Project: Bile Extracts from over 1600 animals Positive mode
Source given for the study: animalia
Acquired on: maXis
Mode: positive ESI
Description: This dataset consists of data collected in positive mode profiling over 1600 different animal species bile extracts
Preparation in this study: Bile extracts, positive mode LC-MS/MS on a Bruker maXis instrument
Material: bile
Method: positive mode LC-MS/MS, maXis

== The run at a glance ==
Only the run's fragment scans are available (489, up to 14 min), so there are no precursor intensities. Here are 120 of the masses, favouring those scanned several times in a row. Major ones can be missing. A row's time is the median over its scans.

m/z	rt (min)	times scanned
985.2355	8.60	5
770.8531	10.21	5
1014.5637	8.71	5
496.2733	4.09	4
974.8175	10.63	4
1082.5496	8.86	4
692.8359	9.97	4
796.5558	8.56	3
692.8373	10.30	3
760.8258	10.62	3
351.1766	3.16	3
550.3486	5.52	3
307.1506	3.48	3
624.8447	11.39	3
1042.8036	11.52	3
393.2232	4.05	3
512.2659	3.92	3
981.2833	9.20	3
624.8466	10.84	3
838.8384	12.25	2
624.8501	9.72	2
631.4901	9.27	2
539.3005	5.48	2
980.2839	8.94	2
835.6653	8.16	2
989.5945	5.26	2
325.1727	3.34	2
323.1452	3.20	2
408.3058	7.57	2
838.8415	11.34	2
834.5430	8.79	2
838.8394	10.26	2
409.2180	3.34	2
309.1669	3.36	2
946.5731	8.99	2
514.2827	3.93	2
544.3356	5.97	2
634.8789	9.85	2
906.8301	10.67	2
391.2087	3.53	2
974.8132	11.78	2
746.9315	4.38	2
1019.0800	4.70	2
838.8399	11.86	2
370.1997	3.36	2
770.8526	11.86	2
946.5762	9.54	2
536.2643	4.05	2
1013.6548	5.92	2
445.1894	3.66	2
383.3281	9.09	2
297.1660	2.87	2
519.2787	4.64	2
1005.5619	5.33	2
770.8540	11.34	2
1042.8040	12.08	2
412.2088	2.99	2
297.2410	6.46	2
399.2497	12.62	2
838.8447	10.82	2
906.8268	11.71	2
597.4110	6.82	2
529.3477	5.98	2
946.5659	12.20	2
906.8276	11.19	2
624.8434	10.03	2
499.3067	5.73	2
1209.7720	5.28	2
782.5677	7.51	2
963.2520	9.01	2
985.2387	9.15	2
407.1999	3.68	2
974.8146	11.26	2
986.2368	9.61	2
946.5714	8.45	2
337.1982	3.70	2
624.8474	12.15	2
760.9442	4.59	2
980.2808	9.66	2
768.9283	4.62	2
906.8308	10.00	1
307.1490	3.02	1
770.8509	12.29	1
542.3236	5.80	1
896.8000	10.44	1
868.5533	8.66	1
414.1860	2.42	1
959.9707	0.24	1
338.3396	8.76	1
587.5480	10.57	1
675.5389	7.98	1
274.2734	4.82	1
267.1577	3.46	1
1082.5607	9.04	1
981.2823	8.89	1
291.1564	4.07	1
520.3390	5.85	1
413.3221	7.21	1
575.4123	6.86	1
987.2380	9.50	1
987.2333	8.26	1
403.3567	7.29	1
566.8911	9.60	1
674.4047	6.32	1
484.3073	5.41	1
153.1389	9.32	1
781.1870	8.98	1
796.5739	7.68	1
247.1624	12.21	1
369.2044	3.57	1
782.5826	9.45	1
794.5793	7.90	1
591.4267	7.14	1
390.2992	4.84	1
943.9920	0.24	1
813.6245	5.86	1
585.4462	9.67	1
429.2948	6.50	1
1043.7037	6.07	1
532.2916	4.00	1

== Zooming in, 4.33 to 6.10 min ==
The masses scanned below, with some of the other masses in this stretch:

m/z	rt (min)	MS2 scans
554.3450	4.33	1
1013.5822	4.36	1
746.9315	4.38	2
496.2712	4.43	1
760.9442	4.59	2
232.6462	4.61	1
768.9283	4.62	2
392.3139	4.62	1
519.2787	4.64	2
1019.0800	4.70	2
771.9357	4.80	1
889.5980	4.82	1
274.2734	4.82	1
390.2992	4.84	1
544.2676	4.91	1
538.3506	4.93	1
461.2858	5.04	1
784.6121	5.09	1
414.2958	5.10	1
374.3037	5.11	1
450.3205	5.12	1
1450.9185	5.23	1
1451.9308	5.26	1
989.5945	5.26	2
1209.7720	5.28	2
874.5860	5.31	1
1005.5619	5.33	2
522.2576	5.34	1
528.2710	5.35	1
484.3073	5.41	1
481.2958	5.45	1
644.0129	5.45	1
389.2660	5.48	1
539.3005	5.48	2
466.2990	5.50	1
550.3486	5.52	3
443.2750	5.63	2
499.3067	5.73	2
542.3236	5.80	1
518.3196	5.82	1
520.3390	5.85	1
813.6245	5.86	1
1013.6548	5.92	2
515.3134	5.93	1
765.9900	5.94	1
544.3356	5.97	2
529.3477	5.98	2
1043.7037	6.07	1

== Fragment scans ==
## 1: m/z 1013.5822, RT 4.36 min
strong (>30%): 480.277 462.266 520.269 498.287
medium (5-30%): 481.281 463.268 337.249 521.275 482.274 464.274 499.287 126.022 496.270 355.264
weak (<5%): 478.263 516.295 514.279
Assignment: Best ion formula, uncertain: C52H89N2O13S2+. This ion alone may not settle the call. (p = 0.86).
Annotated peaks: 126.022: C2H8NO3S+

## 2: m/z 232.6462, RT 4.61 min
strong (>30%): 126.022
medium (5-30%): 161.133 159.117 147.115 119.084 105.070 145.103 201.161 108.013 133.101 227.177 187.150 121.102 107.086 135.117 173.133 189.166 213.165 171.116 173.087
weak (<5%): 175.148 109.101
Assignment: Formula: undetermined. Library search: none.

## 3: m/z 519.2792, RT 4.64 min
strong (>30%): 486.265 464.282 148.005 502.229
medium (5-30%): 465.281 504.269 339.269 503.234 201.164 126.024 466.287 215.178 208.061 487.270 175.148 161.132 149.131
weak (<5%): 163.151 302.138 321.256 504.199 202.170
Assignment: Best ion formula, uncertain: C27H44NaO6S+. This ion alone may not settle the call. Much of the strong signal is not assigned to this ion.

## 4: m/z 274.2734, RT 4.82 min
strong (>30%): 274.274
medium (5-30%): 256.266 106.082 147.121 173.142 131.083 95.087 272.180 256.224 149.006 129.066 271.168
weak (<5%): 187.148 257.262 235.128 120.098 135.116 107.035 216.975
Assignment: Best ion formula, uncertain: C16H36NO2+.

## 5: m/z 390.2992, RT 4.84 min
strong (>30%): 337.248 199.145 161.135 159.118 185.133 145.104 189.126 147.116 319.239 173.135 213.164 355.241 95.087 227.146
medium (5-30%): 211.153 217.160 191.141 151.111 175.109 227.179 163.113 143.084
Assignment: The ion is C24H40NO3+. (p = 0.99). Likely class: Steroids and steroid derivatives.
Annotated peaks: 319.239: C24H31+; 227.179: C17H23+ (loss of C7H17NO3); 217.160: C15H21O+ (loss of C9H19NO2); 213.164: C16H21+ (loss of C8H19NO3); 191.141: C13H19O+ (loss of C11H21NO2); 189.126: C13H17O+; 185.133: C14H17+; 159.118: C12H15+; 151.111: C10H15O+; 147.116: C11H15+; 143.084: C11H11+; 95.087: C7H11+

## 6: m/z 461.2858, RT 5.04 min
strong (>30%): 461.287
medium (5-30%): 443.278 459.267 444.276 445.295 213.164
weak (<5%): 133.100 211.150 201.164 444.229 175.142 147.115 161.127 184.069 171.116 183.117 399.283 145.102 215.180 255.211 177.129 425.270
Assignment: Best ion formula, uncertain: C25H42NaO6+. (p = 0.80).
Annotated peaks: 461.287: C25H42NaO6+ precursor; 443.278: C25H40NaO5+ (loss of H2O); 399.283: C24H40NaO3+ (loss of CH2O3); 255.211: C19H27+; 215.180: C16H23+; 213.164: C16H21+; 211.150: C16H19+; 201.164: C15H21+; 183.117: C14H15+; 145.102: C11H13+

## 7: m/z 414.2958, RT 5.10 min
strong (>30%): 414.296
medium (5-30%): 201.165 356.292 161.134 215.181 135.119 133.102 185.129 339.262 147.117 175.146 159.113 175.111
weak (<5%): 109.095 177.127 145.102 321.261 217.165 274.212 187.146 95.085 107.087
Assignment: [M+H-2H2O]+ of C26H43NO5; best candidate, uncertain: glycodeoxycholic acid, CC(CCC(=O)NCC(=O)O)C1CCC2C3CCC4CC(O)CCC4(C)C3CC(O)C12C. A better scan would help confirm this. (p = 0.51).
Possible structures for C26H43NO5 [M+H-2H2O]+ (probability): glycodeoxycholic acid, CC(CCC(=O)NCC(=O)O)C1CCC2C3CCC4CC(O)CCC4(C)C3CC(O)C12C, p=0.51; Glycoursodeoxycholic acid, CC(CCC(=O)NCC(=O)O)C1CCC2C3C(O)CC4CC(O)CCC4(C)C3CCC12C, p=0.06; other, p=0.43
Annotated peaks: 414.296: C26H40NO3+ precursor; 356.292: C24H38NO+ (loss of C2H2O2); 321.261: C24H33+ (loss of C2H7NO3); 215.181: C16H23+ (loss of C10H17NO3); 201.165: C15H21+; 177.127: C12H17O+; 175.146: C13H19+; 175.111: C12H15O+; 161.134: C12H17+; 147.117: C11H15+; 145.102: C11H13+; 133.102: C10H13+; 95.085: C7H11+

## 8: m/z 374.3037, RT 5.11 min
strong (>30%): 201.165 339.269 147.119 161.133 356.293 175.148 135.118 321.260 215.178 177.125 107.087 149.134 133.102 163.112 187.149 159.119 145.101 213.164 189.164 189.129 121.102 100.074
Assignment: Best ion formula, uncertain: C24H40NO2+. (p = 0.70).
Annotated peaks: 356.293: C24H38NO+ (loss of H2O); 339.269: C24H35O+ (loss of H2O + NH3); 321.260: C24H33+ (loss of 2 H2O + NH3); 215.178: C16H23+ (loss of C8H17NO2); 213.164: C16H21+ (loss of C8H19NO2); 201.165: C15H21+ (loss of C9H19NO2); 189.164: C14H21+ (loss of C10H19NO2); 189.129: C13H17O+ (loss of C11H23NO); 187.149: C14H19+ (loss of C10H21NO2); 175.148: C13H19+ (loss of C11H21NO2); 163.112: C11H15O+; 161.133: C12H17+; 149.134: C11H17+; 145.101: C11H13+; 135.118: C10H15+; 133.102: C10H13+; 121.102: C9H13+; 100.074: C5H10NO+

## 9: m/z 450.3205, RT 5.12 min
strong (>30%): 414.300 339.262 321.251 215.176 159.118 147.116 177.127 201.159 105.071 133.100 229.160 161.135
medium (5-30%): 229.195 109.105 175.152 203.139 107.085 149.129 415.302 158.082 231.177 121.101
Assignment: Likely Glycoursodeoxycholic acid, CC(CCC(=O)NCC(=O)O)C1CCC2C3C(O)CC4CC(O)CCC4(C)C3CCC12C (C26H43NO5, [M+H]+). (p = 0.78). Likely class: Steroids and steroid derivatives. A better scan would help confirm this.
Possible structures for C26H43NO5 [M+H]+ (probability): Glycoursodeoxycholic acid, CC(CCC(=O)NCC(=O)O)C1CCC2C3C(O)CC4CC(O)CCC4(C)C3CCC12C, p=0.78; glycodeoxycholic acid, CC(CCC(=O)NCC(=O)O)C1CCC2C3CCC4CC(O)CCC4(C)C3CC(O)C12C, p=0.03; other, p=0.19
Annotated peaks: 414.300: C26H40NO3+ (loss of 2 H2O); 229.195: C17H25+; 229.160: C16H21O+; 177.127: C12H17O+; 159.118: C12H15+; 158.082: C7H12NO3+ (*C(C)CCC(=O)NCC(=O)O); 147.116: C11H15+; 133.100: C10H13+; 121.101: C9H13+; 107.085: C8H11+; 105.071: C8H9+

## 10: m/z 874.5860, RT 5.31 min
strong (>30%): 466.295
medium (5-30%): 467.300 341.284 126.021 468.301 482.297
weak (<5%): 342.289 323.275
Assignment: C50H84NO9S+; most likely C50H83NO9S as [M+H]+. No structure assigned. (p = 0.75). Likely class: Steroids and steroid derivatives.
Annotated peaks: 482.297: C26H44NO5S+; 126.021: C2H8NO3S+

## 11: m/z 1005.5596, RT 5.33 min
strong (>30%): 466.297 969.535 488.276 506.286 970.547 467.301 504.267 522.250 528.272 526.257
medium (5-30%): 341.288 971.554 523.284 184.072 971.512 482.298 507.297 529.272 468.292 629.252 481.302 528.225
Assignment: Best ion formula, uncertain: C52H90KN2O10S2+. This ion alone may not settle the call. (p = 0.51).
Annotated peaks: 341.288: C21H41OS+

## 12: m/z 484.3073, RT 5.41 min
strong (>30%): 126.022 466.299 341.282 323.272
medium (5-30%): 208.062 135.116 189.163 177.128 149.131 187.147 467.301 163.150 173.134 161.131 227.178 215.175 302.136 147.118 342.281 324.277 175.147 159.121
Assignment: [M+H]+, C26H45NO5S, CC(CCC(=O)NCCS(=O)(=O)O)C1CCC2C3CCC4CC(O)CCC4(C)C3CCC12C, Taurolithocholic acid [level 2] Ambiguous: CC(CCC(=O)NCCS(=O)(=O)O)C1CCC2C3CCC4CCCCC4(C)C3CC(O)C12C fits too. Compound class: Steroids and steroid derivatives.
Annotated peaks: 466.299: C26H44NO4S+ (loss of H2O); 341.282: C24H37O+; 323.272: C24H35+; 227.178: C17H23+; 189.163: C14H21+; 187.147: C14H19+; 177.128: C12H17O+; 175.147: C13H19+; 173.134: C13H17+; 161.131: C12H17+; 159.121: C9H19S+; 147.118: C11H15+; 135.116: C10H15+; 126.022: C2H8NO3S+

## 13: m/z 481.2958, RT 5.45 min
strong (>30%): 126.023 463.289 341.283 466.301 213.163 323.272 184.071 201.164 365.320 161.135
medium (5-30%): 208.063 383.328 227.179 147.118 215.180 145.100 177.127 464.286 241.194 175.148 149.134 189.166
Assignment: Losses from the precursor: H2O to 463.289. By mass alone: 149.134 C11H17+, 147.118 C11H15+. Formula: undetermined. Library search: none.

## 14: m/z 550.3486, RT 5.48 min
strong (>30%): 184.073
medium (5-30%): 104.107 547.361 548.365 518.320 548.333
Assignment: A weak lead: PC 19:1, C27H52NO8P, [M+H]+. (p = 0.56).
Annotated peaks: 518.320: C26H49NO7P+ (loss of CH4O); 104.107: C5H14NO+

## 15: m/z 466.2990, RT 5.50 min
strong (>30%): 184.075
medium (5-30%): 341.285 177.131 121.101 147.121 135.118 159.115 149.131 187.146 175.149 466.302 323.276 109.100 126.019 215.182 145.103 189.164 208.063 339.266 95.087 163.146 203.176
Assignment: Elutes with scan 12, and the two masses fit one molecule, C26H45NO5S, as [M+H]+ there and [M+H-H2O]+ here. From this scan alone: By mass alone: 135.118 C10H15+, 126.019 C5H4NO3+, 95.087 C7H11+. Tentative formulas, best first: C26H44NO4S+ 0.46. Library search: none. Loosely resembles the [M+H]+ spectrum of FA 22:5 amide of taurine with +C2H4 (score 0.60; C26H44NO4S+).

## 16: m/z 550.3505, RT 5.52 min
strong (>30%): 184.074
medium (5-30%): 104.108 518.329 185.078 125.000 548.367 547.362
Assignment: Probably PC 19:1, C27H52NO8P, as [M+H]+. (p = 0.71).
Annotated peaks: 518.329: C26H49NO7P+ (loss of CH4O); 125.000: C2H6O4P+; 104.108: C5H14NO+

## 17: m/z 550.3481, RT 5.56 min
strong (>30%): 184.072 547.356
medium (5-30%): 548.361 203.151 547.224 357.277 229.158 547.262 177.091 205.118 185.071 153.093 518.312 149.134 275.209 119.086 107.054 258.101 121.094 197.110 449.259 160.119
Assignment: Best ion formula, uncertain: C27H53NO8P+. (p = 0.55). Likely class: Glycerophospholipids.
Annotated peaks: 357.277: C24H37O2+; 229.158: C16H21O+; 177.091: C11H13O2+; 119.086: C9H11+

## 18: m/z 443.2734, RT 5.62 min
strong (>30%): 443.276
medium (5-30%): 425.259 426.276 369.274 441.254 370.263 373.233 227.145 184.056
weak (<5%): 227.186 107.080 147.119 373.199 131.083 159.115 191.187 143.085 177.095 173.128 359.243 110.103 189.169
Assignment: Losses from the precursor: C2H2O3 to 369.274. By mass alone: 107.080 C3H11N2O2+. Formula: undetermined. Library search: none.

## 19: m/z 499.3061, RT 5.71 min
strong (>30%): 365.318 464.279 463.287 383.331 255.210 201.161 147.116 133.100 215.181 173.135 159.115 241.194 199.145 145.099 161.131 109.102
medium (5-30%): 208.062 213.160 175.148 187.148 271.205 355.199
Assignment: Best ion formula, uncertain: C27H47O6S+. (p = 0.76).
Annotated peaks: 463.287: C27H43O4S+ (loss of 2 H2O); 383.331: C24H47OS+ (loss of C3O5); 271.205: C19H27O+; 255.210: C19H27+; 241.194: C18H25+; 187.148: C14H19+; 175.148: C13H19+; 173.135: C10H21S+; 161.131: C12H17+; 159.115: C12H15+; 147.116: C11H15+; 133.100: C10H13+; 109.102: C8H13+

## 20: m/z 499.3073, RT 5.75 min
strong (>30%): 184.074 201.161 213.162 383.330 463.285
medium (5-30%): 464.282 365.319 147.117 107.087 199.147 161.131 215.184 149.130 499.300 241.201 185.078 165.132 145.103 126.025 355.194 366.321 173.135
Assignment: Losses from the precursor: 2 H2O to 463.285. By mass alone: 147.117 C11H15+, 107.087 C8H11+. Formula: undetermined. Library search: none.

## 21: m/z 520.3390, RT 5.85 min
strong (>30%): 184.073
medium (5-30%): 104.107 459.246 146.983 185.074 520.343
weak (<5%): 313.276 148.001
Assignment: A weak lead: LPC 18:2, C26H50NO7P, [M+H]+. (p = 0.53).
Annotated peaks: 520.343: C26H51NO7P+ precursor; 313.276: C19H37O3+; 146.983: C4H4O4P+; 104.107: C5H14NO+

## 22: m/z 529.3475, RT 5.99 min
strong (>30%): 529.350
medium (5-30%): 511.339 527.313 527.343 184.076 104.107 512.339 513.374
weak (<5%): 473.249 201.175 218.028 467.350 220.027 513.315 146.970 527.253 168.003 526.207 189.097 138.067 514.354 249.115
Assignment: Losses from the precursor: H2O to 511.339. By mass alone: 104.107 C5H14NO+. Often a marker: 104.107 (choline); isomers are possible. Formula: undetermined. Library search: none.

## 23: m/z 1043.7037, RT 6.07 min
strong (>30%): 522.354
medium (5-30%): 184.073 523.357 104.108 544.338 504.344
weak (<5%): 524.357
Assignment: The ion is C52H105N2O14P2+. Much of the strong signal is not assigned to this ion.

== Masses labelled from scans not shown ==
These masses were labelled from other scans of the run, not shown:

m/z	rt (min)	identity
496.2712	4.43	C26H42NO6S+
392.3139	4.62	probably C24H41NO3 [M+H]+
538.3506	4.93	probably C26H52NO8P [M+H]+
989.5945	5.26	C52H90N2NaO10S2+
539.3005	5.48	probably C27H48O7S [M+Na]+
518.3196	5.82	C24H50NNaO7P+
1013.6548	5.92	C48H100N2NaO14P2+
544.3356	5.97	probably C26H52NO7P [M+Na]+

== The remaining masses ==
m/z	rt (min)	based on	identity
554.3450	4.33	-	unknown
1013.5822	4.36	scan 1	tentatively C52H89N2O13S2+
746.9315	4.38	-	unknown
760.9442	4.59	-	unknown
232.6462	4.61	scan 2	unknown
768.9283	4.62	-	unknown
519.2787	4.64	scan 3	tentatively C27H44NaO6S+ (the spectrum may be mixed)
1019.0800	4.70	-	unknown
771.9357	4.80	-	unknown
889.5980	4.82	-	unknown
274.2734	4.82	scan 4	tentatively C16H36NO2+
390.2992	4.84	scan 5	C24H40NO3+
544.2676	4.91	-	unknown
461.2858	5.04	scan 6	tentatively C25H42NaO6+
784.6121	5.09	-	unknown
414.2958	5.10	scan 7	tentatively glycodeoxycholic acid, C26H43NO5 [M+H-2H2O]+
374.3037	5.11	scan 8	tentatively C24H40NO2+
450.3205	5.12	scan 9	likely Glycoursodeoxycholic acid, C26H43NO5 [M+H]+
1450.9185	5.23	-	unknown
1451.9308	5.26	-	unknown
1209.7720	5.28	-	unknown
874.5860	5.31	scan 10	probably C50H83NO9S [M+H]+
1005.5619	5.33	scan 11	tentatively C52H90KN2O10S2+
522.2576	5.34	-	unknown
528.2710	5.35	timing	probably [M+2Na-H]+ of the molecule that gives 484.3073 (putatively Taurolithocholic acid or an isomer)
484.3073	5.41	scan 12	putatively Taurolithocholic acid or an isomer, C26H45NO5S [M+H]+
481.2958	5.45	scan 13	unknown
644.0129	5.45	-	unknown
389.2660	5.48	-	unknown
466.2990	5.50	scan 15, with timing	probably [M+H-H2O]+ of the molecule that gives 484.3073 (putatively Taurolithocholic acid or an isomer)
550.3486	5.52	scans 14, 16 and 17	likely PC 19:1, C27H52NO8P [M+H]+
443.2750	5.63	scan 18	unknown
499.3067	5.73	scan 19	tentatively C27H47O6S+
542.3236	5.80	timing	probably [M+Na]+ of the molecule that gives 520.3390 (tentatively LPC 18:2)
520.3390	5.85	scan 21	tentatively LPC 18:2, C26H50NO7P [M+H]+
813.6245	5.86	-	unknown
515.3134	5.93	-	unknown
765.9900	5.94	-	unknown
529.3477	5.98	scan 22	unknown
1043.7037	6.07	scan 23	probably C52H105N2O14P2+ (the spectrum may be mixed)

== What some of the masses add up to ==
- At 5.41 min, 3 masses probably come from one molecule, putatively Taurolithocholic acid or an isomer (C26H45NO5S): 484.3073 [M+H]+, 466.2990 [M+H-H2O]+ and 528.2710 [M+2Na-H]+.
- At 5.85 min, 2 masses probably come from one molecule, tentatively LPC 18:2 (C26H50NO7P): 520.3390 [M+H]+ and 542.3236 [M+Na]+.